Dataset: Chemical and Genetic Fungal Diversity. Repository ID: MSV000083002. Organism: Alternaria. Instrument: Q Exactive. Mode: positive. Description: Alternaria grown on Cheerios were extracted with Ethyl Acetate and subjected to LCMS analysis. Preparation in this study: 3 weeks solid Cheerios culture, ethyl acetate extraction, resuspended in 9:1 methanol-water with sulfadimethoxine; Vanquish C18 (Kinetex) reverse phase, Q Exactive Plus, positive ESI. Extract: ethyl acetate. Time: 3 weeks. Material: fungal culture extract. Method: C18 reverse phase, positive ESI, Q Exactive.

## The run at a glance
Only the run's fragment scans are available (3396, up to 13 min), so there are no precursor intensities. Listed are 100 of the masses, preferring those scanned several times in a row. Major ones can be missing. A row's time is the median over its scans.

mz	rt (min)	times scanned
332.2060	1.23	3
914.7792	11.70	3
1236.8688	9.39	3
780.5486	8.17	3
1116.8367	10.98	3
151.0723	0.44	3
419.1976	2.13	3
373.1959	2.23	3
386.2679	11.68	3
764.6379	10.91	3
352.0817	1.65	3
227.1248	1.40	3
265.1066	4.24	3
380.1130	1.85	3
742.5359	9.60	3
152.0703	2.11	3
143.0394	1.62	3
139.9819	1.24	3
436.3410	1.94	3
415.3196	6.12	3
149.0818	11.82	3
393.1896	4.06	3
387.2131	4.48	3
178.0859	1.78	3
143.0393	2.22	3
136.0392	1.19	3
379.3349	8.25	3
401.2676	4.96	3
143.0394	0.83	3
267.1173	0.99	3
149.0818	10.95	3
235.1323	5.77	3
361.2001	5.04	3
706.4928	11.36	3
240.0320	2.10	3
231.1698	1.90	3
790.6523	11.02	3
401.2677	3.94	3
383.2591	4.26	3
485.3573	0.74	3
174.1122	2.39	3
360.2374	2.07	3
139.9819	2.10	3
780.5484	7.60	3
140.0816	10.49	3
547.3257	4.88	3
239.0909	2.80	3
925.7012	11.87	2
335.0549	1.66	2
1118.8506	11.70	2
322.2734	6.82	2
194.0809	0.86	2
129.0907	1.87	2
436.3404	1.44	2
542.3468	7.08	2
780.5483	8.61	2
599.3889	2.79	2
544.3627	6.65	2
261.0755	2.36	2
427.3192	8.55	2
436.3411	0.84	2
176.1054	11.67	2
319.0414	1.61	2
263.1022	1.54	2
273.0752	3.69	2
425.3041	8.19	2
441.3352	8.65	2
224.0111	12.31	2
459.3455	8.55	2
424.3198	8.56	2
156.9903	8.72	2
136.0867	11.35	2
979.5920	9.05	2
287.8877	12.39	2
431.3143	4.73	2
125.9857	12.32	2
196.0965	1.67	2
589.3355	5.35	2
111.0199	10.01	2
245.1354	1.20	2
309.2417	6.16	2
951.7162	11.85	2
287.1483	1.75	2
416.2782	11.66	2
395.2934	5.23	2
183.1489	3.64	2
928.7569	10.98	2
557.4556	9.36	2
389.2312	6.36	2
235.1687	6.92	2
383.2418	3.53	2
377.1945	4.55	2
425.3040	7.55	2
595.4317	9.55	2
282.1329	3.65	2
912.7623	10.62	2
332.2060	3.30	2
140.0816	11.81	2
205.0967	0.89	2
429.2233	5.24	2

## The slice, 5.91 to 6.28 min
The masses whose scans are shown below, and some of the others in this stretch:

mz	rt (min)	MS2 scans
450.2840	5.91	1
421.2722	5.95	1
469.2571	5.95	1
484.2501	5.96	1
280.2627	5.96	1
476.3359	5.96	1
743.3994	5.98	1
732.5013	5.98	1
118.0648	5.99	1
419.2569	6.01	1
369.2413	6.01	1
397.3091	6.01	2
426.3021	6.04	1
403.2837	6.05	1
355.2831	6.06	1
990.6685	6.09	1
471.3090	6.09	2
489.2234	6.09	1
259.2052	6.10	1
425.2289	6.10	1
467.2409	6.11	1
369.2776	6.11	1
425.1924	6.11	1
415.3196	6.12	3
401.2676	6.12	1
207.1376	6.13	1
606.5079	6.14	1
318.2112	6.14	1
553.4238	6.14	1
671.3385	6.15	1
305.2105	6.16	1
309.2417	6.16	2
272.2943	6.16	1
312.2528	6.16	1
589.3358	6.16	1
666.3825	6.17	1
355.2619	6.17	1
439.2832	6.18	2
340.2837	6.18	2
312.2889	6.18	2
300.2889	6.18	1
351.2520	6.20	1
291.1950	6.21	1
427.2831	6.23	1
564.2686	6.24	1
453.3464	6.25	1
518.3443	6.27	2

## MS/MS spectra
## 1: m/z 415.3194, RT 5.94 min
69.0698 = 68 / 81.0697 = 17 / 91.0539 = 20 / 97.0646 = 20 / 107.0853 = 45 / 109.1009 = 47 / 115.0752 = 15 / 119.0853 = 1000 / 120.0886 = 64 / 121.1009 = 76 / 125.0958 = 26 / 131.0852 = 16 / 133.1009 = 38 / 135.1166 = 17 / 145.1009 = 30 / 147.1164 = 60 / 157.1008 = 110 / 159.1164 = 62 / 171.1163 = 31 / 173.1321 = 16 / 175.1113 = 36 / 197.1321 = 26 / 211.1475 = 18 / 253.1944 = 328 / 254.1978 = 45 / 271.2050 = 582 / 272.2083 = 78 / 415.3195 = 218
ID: C27H42O3, [M+H]+: diosgenin or an isomer (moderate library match). C1CC2(C)C(CC3OC4(CCC(C)CO4)C(C)C32)C2CC=C3CC(O)CCC3(C)C12.
Peaks:
81.0697 = C6H9+
91.0539 = C7H7+
107.0853 = C8H11+
109.1009 = C8H13+
119.0853 = C9H11+
131.0852 = C10H11+
135.1166 = C10H15+
145.1009 = C11H13+
147.1164 = C11H15+
157.1008 = C12H13+
159.1164 = C12H15+
171.1163 = C13H15+
173.1321 = C13H17+
175.1113 = C12H15O+
197.1321 = C15H17+
211.1475 = C16H19+
253.1944 = C19H25+
271.2050 = C19H27O+
415.3195 = C27H43O3+ (precursor)

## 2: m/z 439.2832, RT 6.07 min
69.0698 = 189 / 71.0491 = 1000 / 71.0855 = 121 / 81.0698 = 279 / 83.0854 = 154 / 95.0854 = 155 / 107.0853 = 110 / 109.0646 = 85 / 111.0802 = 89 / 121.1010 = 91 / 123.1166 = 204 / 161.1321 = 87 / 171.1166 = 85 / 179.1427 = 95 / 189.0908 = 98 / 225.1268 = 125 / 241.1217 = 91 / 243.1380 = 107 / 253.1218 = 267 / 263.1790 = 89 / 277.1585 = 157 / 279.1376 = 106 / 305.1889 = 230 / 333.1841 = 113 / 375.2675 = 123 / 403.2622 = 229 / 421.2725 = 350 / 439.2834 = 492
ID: The ion is C28H39O4+. (p = 0.99).
Peaks:
69.0698 = C5H9+
71.0491 = C4H7O+
71.0855 = C5H11+
81.0698 = C6H9+
83.0854 = C6H11+
95.0854 = C7H11+
107.0853 = C8H11+
109.0646 = C7H9O+
111.0802 = C7H11O+
123.1166 = C9H15+
161.1321 = C12H17+
171.1166 = C13H15+
179.1427 = C12H19O+
189.0908 = C12H13O2+
225.1268 = C16H17O+
241.1217 = C16H17O2+
243.1380 = C16H19O2+
253.1218 = C17H17O2+
263.1790 = C20H23+
277.1585 = C20H21O+
279.1376 = C19H19O2+
305.1889 = C22H25O+
375.2675 = C27H35O+
403.2622 = C28H35O2+
421.2725 = C28H37O3+
439.2834 = C28H39O4+ (precursor)

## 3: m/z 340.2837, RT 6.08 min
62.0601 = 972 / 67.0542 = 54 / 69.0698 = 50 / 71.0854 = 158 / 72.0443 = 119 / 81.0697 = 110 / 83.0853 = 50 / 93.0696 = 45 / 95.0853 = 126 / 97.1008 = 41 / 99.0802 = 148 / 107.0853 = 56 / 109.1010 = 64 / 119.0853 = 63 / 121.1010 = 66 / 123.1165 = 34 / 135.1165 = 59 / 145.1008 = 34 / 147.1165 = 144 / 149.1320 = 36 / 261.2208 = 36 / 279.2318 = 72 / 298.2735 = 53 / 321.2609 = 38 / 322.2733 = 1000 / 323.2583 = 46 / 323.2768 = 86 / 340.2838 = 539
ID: Likely formula C20H37NO3 ([M+H]+, ion C20H38NO3+). (p = 0.92). Class: Organonitrogen compounds.
Peaks:
62.0601 = C2H8NO+
67.0542 = C5H7+
69.0698 = C5H9+
71.0854 = C5H11+
72.0443 = C3H6NO+
81.0697 = C6H9+
83.0853 = C6H11+
93.0696 = C7H9+
95.0853 = C7H11+
97.1008 = C7H13+
99.0802 = C6H11O+
107.0853 = C8H11+
109.1010 = C8H13+
119.0853 = C9H11+
135.1165 = C10H15+
147.1165 = C11H15+
279.2318 = C18H31O2+
298.2735 = C18H36NO2+
322.2733 = C20H36NO2+
323.2583 = C20H35O3+
340.2838 = C20H38NO3+ (precursor)

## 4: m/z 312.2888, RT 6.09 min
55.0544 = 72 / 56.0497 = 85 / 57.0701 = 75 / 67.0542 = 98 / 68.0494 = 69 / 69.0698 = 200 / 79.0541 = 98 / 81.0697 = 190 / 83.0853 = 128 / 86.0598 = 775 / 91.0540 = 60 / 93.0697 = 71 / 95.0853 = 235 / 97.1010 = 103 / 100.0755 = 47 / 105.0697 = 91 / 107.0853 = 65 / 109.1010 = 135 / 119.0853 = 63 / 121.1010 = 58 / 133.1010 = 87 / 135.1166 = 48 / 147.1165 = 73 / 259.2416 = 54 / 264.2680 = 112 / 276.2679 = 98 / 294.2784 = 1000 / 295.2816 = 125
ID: The ion is C19H38NO2+. (p = 1.00).
Peaks:
55.0544 = C4H7+
56.0497 = C3H6N+
57.0701 = C4H9+
67.0542 = C5H7+
68.0494 = C4H6N+
69.0698 = C5H9+
79.0541 = C6H7+
81.0697 = C6H9+
83.0853 = C6H11+
86.0598 = C4H8NO+
91.0540 = C7H7+
93.0697 = C7H9+
95.0853 = C7H11+
97.1010 = C7H13+
100.0755 = C5H10NO+
105.0697 = C8H9+
107.0853 = C8H11+
109.1010 = C8H13+
119.0853 = C9H11+
135.1166 = C10H15+
147.1165 = C11H15+
259.2416 = C19H31+
264.2680 = C18H34N+
276.2679 = C19H34N+
294.2784 = C19H36NO+

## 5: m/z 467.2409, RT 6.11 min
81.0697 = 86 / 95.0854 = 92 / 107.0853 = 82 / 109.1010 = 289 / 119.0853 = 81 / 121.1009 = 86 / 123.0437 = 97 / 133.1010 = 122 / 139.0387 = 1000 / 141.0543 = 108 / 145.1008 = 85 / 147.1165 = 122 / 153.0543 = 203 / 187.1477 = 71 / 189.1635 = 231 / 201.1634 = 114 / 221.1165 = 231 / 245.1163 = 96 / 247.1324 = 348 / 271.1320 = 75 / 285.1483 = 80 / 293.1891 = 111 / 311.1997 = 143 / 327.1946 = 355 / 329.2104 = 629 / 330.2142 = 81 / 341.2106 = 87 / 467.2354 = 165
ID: Tentative composition C28H35O6+. (p = 0.76).
Peaks:
81.0697 = C6H9+
95.0854 = C7H11+
107.0853 = C8H11+
109.1010 = C8H13+
119.0853 = C9H11+
123.0437 = C7H7O2+
139.0387 = C7H7O3+
141.0543 = C7H9O3+
145.1008 = C11H13+
147.1165 = C11H15+
153.0543 = C8H9O3+
187.1477 = C14H19+
189.1635 = C14H21+
201.1634 = C15H21+
221.1165 = C13H17O3+
245.1163 = C15H17O3+
247.1324 = C15H19O3+
271.1320 = C17H19O3+
285.1483 = C18H21O3+
293.1891 = C21H25O+
311.1997 = C21H27O2+
327.1946 = C21H27O3+
329.2104 = C21H29O3+
341.2106 = C22H29O3+

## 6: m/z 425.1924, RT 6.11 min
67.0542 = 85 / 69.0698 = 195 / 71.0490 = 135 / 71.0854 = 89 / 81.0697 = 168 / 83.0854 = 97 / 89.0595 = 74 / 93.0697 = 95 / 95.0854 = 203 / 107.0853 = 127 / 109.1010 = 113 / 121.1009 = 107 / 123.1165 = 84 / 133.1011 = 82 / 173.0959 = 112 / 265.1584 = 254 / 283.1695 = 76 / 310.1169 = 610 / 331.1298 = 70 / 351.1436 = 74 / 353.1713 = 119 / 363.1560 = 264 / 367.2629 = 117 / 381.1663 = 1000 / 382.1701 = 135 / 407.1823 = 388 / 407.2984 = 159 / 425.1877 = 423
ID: Likely formula C23H30O6 ([M+Na]+, ion C23H30NaO6+). (p = 0.77).
Peaks:
67.0542 = C5H7+
69.0698 = C5H9+
71.0490 = C4H7O+
71.0854 = C5H11+
81.0697 = C6H9+
83.0854 = C6H11+
93.0697 = C7H9+
95.0854 = C7H11+
107.0853 = C8H11+
109.1010 = C8H13+
123.1165 = C9H15+
173.0959 = C12H13O+
265.1584 = C19H21O+
283.1695 = C19H23O2+
310.1169 = C17H19NaO4+•
353.1713 = C20H26NaO4+
363.1560 = C21H24NaO4+
381.1663 = C21H26NaO5+
407.1823 = C23H28NaO5+
425.1877 = C23H30NaO6+ (precursor)

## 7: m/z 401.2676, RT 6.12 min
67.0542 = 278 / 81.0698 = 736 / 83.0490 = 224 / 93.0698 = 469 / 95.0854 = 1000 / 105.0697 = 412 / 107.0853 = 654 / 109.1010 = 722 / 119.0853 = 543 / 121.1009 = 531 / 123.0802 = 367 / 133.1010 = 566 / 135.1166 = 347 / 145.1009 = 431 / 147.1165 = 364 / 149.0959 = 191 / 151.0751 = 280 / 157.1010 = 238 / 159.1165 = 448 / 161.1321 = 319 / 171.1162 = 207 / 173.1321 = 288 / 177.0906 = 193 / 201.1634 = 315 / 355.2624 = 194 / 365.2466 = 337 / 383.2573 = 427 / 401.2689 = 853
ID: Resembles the [M+H]+ spectrum of terpestacin (CC1=CCC2(C)C(=O)C(=O)C(=C(C)CO)C2CCC(C)C(O)CCC(C)=CCC1, m/z 403.2843); the precursor differs by -H2. 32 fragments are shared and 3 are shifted. That gives C25H36O4 ([M+H]+). Suggests two fewer hydrogens (one more ring or double bond). The formula is firmer than the structure.
Peaks:
81.0698 = C6H9+
93.0698 = C7H9+
95.0854 = C7H11+
105.0697 = C8H9+
107.0853 = C8H11+
109.1010 = C8H13+
119.0853 = C9H11+
123.0802 = C8H11O+
135.1166 = C10H15+
145.1009 = C11H13+
147.1165 = C11H15+
149.0959 = C10H13O+
151.0751 = C9H11O2+
157.1010 = C12H13+
159.1165 = C12H15+
161.1321 = C12H17+
171.1162 = C13H15+
173.1321 = C13H17+
177.0906 = C11H13O2+
365.2466 = C25H33O2+
383.2573 = C25H35O3+
401.2689 = C25H37O4+ (precursor)

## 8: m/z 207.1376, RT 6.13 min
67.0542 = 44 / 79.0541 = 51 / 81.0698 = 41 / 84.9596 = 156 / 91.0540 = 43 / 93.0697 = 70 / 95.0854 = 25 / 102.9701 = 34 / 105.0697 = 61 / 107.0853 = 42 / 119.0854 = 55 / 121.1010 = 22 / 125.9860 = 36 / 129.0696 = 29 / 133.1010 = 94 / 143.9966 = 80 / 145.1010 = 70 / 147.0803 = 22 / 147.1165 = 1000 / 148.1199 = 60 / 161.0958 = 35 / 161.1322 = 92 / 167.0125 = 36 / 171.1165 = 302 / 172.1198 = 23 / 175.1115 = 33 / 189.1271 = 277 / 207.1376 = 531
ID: The ion is C13H19O2+. (p = 1.00).
Peaks:
67.0542 = C5H7+
79.0541 = C6H7+
81.0698 = C6H9+
91.0540 = C7H7+
93.0697 = C7H9+
105.0697 = C8H9+
107.0853 = C8H11+
119.0854 = C9H11+
145.1010 = C11H13+
147.1165 = C11H15+
161.1322 = C12H17+
171.1165 = C13H15+
189.1271 = C13H17O+
207.1376 = C13H19O2+ (precursor)

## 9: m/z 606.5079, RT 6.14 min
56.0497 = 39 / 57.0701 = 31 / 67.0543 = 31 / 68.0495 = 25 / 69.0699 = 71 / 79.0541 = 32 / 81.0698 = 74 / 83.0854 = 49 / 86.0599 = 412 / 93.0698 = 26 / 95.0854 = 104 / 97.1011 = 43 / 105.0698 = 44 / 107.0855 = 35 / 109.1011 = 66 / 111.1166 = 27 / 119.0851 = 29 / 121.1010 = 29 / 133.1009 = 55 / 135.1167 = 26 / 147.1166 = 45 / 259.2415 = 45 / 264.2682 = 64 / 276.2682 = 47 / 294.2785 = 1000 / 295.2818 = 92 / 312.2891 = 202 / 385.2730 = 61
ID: Tentative composition C37H68NO5+. The call may need more than this one scan. (p = 0.52).
Peaks:
69.0699 = C5H9+
81.0698 = C6H9+
83.0854 = C6H11+
95.0854 = C7H11+
97.1011 = C7H13+
105.0698 = C8H9+
109.1011 = C8H13+
147.1166 = C11H15+
259.2415 = C19H31+
264.2682 = C18H34N+
276.2682 = C19H34N+
294.2785 = C19H36NO+
312.2891 = C19H38NO2+

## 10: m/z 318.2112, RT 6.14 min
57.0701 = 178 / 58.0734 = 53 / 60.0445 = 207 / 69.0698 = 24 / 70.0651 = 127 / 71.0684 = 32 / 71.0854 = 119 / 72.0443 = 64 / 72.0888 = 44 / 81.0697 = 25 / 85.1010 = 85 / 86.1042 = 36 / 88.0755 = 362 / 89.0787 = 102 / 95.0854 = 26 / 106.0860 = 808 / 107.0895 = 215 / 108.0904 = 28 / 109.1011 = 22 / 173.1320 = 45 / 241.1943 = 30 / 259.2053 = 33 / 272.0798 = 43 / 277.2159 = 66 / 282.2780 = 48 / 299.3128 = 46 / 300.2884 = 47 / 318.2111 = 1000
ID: Small ions: 106.0860 C4H12NO2+, 88.0755 C4H10NO+, 85.1010 C6H13+, 72.0443 C3H6NO+, 71.0854 C5H11+, 70.0651 C4H8N+, 60.0445 C2H6NO+, 57.0701 C4H9+. Commonly read as 70.0651 (proline immonium), though other structures fit.

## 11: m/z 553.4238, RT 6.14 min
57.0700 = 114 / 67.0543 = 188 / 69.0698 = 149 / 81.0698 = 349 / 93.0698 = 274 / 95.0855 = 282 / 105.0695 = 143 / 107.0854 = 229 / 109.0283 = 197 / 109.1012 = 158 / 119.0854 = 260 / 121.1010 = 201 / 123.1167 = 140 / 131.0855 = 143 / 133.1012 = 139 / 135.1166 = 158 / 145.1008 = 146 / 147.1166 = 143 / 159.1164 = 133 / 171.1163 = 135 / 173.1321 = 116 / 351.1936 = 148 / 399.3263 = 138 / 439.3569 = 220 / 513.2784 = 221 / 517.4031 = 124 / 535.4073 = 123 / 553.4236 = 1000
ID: The ion is C36H57O4+. (p = 0.98).
Peaks:
57.0700 = C4H9+
67.0543 = C5H7+
69.0698 = C5H9+
81.0698 = C6H9+
93.0698 = C7H9+
95.0855 = C7H11+
105.0695 = C8H9+
107.0854 = C8H11+
109.0283 = C6H5O2+
109.1012 = C8H13+
119.0854 = C9H11+
123.1167 = C9H15+
131.0855 = C10H11+
135.1166 = C10H15+
145.1008 = C11H13+
147.1166 = C11H15+
159.1164 = C12H15+
171.1163 = C13H15+
173.1321 = C13H17+
399.3263 = C27H43O2+
439.3569 = C30H47O2+
517.4031 = C36H53O2+
553.4236 = C36H57O4+ (precursor)

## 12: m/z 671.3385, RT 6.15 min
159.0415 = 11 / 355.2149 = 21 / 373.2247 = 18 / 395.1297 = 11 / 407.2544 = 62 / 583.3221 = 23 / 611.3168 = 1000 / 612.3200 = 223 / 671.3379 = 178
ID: Likely formula C35H52O11 ([M+Na]+, ion C35H52NaO11+). (p = 0.96). Class: Prenol lipids.
Peaks:
407.2544 = C25H36NaO3+
611.3168 = C33H48NaO9+
671.3379 = C35H52NaO11+ (precursor)

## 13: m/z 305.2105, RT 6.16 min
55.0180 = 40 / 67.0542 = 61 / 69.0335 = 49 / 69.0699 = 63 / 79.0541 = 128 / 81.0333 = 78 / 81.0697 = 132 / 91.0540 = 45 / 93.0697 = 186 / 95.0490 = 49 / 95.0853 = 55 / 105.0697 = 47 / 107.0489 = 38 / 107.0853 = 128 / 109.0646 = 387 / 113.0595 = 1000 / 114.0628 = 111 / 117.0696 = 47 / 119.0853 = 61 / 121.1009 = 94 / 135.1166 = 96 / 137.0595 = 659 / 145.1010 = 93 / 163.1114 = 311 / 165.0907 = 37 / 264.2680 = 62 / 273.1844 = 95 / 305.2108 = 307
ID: The ion is C19H29O3+. (p = 1.00).
Peaks:
67.0542 = C5H7+
69.0335 = C4H5O+
69.0699 = C5H9+
79.0541 = C6H7+
81.0333 = C5H5O+
81.0697 = C6H9+
91.0540 = C7H7+
93.0697 = C7H9+
95.0490 = C6H7O+
95.0853 = C7H11+
105.0697 = C8H9+
107.0853 = C8H11+
109.0646 = C7H9O+
113.0595 = C6H9O2+
117.0696 = C9H9+
119.0853 = C9H11+
135.1166 = C10H15+
137.0595 = C8H9O2+
145.1010 = C11H13+
163.1114 = C11H15O+
273.1844 = C18H25O2+
305.2108 = C19H29O3+ (precursor)

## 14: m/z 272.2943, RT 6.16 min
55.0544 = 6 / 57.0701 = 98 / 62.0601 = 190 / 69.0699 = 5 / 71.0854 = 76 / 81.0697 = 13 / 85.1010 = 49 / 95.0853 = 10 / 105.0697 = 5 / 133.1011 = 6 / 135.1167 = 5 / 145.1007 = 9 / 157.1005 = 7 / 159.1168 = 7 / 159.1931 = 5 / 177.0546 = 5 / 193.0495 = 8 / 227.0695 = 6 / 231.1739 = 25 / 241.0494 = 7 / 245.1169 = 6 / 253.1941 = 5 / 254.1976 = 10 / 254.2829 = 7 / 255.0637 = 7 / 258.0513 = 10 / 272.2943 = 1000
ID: Likely formula C17H37NO ([M+H]+, ion C17H38NO+). (p = 0.95).
Peaks:
57.0701 = C4H9+
62.0601 = C2H8NO+
71.0854 = C5H11+
81.0697 = C6H9+
85.1010 = C6H13+
95.0853 = C7H11+
272.2943 = C17H38NO+ (precursor)
Possible structures for C17H37NO [M+H]+ (probability):
CCCCCCCCCCCCCC(C)NCCO (in silico) 12%
2-pentadecoxyethanamine, CCCCCCCCCCCCCCCOCCN 10%
other 78%

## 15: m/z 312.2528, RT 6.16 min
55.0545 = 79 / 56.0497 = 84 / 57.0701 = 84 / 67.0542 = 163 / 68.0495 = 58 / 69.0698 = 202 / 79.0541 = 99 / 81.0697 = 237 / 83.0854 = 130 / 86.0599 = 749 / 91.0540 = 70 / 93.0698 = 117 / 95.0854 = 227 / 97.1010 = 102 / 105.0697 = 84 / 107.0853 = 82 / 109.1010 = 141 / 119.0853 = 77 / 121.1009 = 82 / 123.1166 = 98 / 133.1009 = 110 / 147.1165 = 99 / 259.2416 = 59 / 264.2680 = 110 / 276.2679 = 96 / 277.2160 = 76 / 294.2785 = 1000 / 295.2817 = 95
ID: The ion is C18H34NO3+. (p = 0.98).
Peaks:
55.0545 = C4H7+
57.0701 = C4H9+
67.0542 = C5H7+
69.0698 = C5H9+
79.0541 = C6H7+
81.0697 = C6H9+
83.0854 = C6H11+
91.0540 = C7H7+
93.0698 = C7H9+
95.0854 = C7H11+
97.1010 = C7H13+
105.0697 = C8H9+
107.0853 = C8H11+
109.1010 = C8H13+
119.0853 = C9H11+
123.1166 = C9H15+
147.1165 = C11H15+
277.2160 = C18H29O2+

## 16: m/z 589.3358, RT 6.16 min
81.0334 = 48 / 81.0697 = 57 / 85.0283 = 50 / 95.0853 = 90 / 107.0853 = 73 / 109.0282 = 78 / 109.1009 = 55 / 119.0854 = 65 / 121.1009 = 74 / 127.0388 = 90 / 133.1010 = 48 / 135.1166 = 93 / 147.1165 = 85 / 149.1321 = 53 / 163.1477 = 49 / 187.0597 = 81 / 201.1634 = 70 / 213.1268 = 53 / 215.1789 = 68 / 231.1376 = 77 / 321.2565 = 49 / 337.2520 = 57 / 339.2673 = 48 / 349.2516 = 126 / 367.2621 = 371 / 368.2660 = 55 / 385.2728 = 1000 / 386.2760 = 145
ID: Likely formula C33H48O9 ([M+H]+, ion C33H49O9+). (p = 0.91).
Peaks:
81.0334 = C5H5O+
81.0697 = C6H9+
85.0283 = C4H5O2+
95.0853 = C7H11+
107.0853 = C8H11+
109.0282 = C6H5O2+
109.1009 = C8H13+
119.0854 = C9H11+
127.0388 = C6H7O3+
135.1166 = C10H15+
147.1165 = C11H15+
149.1321 = C11H17+
163.1477 = C12H19+
187.0597 = C8H11O5+
201.1634 = C15H21+
213.1268 = C15H17O+
215.1789 = C16H23+
231.1376 = C15H19O2+
321.2565 = C24H33+
337.2520 = C24H33O+
339.2673 = C24H35O+
349.2516 = C25H33O+
367.2621 = C25H35O2+
385.2728 = C25H37O3+

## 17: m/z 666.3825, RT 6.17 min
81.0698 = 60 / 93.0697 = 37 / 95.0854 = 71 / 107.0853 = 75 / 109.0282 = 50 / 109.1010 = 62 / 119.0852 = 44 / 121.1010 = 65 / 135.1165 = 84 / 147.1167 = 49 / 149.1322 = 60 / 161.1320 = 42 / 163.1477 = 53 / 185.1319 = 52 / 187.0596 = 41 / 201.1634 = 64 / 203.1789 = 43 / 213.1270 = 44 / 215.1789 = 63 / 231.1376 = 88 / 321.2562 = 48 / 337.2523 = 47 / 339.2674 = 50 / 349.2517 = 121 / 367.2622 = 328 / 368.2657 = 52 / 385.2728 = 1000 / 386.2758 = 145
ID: Comes out with scan 12, and together they fit one molecule, C35H52O11, as [M+Na]+ there and [M+NH4]+ here. That would make the ion C35H56NO11+.
Peaks:
81.0698 = C6H9+
95.0854 = C7H11+
107.0853 = C8H11+
109.0282 = C6H5O2+
109.1010 = C8H13+
119.0852 = C9H11+
135.1165 = C10H15+
147.1167 = C11H15+
149.1322 = C11H17+
161.1320 = C12H17+
163.1477 = C12H19+
185.1319 = C14H17+
187.0596 = C8H11O5+
201.1634 = C15H21+
203.1789 = C15H23+
213.1270 = C15H17O+
215.1789 = C16H23+
231.1376 = C15H19O2+
321.2562 = C24H33+
337.2523 = C24H33O+
339.2674 = C24H35O+
349.2517 = C25H33O+
367.2622 = C25H35O2+
385.2728 = C25H37O3+

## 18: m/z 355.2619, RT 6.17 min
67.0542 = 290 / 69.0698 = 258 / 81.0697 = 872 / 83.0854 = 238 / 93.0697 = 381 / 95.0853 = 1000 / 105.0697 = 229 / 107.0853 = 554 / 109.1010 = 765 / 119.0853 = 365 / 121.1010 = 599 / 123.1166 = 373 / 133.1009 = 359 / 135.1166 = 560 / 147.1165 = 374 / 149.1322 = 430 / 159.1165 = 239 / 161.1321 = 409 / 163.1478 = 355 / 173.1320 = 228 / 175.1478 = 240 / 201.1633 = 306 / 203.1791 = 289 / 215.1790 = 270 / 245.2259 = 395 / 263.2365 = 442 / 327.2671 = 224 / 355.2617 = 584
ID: The ion is C24H35O2+. (p = 1.00).
Peaks:
67.0542 = C5H7+
69.0698 = C5H9+
81.0697 = C6H9+
83.0854 = C6H11+
93.0697 = C7H9+
95.0853 = C7H11+
105.0697 = C8H9+
107.0853 = C8H11+
109.1010 = C8H13+
119.0853 = C9H11+
123.1166 = C9H15+
135.1166 = C10H15+
147.1165 = C11H15+
149.1322 = C11H17+
159.1165 = C12H15+
161.1321 = C12H17+
163.1478 = C12H19+
173.1320 = C13H17+
175.1478 = C13H19+
201.1633 = C15H21+
203.1791 = C15H23+
215.1790 = C16H23+
245.2259 = C18H29+
263.2365 = C18H31O+
327.2671 = C23H35O+
355.2617 = C24H35O2+ (precursor)

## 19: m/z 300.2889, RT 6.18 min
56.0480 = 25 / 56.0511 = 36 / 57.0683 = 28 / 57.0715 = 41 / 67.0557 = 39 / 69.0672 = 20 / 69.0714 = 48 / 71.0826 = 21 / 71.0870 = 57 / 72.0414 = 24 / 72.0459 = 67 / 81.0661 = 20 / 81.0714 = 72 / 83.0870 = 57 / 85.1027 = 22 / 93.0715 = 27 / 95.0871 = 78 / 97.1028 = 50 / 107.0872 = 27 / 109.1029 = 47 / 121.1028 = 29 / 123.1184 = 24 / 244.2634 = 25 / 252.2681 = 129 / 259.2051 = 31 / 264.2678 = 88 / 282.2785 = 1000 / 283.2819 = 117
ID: Likely formula C18H37NO2 ([M+H]+, ion C18H38NO2+). (p = 0.94).
Peaks:
252.2681 = C17H34N+
264.2678 = C18H34N+
282.2785 = C18H36NO+

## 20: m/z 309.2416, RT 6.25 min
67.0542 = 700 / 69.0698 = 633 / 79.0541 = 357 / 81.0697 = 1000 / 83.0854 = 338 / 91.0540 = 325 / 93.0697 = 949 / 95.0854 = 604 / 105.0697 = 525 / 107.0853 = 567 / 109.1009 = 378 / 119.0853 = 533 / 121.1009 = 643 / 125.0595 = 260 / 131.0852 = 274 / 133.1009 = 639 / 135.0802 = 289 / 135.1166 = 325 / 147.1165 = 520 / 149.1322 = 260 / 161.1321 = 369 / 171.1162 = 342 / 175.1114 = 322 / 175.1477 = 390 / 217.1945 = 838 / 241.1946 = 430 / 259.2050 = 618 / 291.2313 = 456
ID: The ion is C19H33O3+. (p = 1.00).
Peaks:
67.0542 = C5H7+
69.0698 = C5H9+
79.0541 = C6H7+
81.0697 = C6H9+
83.0854 = C6H11+
91.0540 = C7H7+
93.0697 = C7H9+
95.0854 = C7H11+
105.0697 = C8H9+
107.0853 = C8H11+
109.1009 = C8H13+
119.0853 = C9H11+
125.0595 = C7H9O2+
131.0852 = C10H11+
135.0802 = C9H11O+
135.1166 = C10H15+
147.1165 = C11H15+
149.1322 = C11H17+
161.1321 = C12H17+
175.1477 = C13H19+
217.1945 = C16H25+
241.1946 = C18H25+
259.2050 = C18H27O+
291.2313 = C19H31O2+

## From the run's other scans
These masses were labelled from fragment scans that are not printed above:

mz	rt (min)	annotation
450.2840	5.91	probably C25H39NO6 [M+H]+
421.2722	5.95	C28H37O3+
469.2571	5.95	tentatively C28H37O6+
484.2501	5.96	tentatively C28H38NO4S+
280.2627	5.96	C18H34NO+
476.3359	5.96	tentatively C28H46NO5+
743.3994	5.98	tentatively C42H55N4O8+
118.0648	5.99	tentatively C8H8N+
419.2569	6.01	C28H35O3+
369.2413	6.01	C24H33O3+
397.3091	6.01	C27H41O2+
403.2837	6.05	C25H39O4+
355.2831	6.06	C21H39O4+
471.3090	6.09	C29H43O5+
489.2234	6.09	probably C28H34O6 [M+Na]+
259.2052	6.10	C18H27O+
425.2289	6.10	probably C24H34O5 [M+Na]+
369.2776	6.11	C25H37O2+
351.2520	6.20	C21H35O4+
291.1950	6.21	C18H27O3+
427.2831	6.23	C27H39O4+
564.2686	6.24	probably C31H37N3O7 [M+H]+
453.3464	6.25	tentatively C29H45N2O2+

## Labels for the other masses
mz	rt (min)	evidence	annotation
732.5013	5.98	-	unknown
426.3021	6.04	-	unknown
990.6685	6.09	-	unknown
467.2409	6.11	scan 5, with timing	probably [M+H]+ of the molecule that gives 489.2234 (C28H34O6)
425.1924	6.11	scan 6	probably C23H30O6 [M+Na]+
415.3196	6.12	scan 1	tentatively diosgenin or an isomer, C27H42O3 [M+H]+
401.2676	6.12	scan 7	probably C25H36O4 [M+H]+
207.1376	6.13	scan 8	C13H19O2+
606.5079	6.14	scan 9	tentatively C37H68NO5+
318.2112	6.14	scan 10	unknown
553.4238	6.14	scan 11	C36H57O4+
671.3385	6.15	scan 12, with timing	probably [M+Na]+ of the molecule that gives 666.3825 (C35H52O11)
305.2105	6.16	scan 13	C19H29O3+
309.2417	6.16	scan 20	C19H33O3+
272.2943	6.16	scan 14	probably C17H37NO [M+H]+
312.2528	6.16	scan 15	C18H34NO3+
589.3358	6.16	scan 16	probably C33H48O9 [M+H]+
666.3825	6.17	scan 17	probably C35H52O11 [M+NH4]+
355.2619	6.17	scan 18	C24H35O2+
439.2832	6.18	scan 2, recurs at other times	C28H39O4+ (perhaps background, or a peak's tail)
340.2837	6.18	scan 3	probably C20H37NO3 [M+H]+
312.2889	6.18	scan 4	C19H38NO2+
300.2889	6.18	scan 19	probably C18H37NO2 [M+H]+
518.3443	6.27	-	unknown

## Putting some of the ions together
- At 6.09 min, 2 masses probably come from one molecule, C28H34O6: 489.2234 [M+Na]+ and 467.2409 [M+H]+.
- At 6.17 min, 2 masses probably come from one molecule, C35H52O11: 666.3825 [M+NH4]+ and 671.3385 [M+Na]+.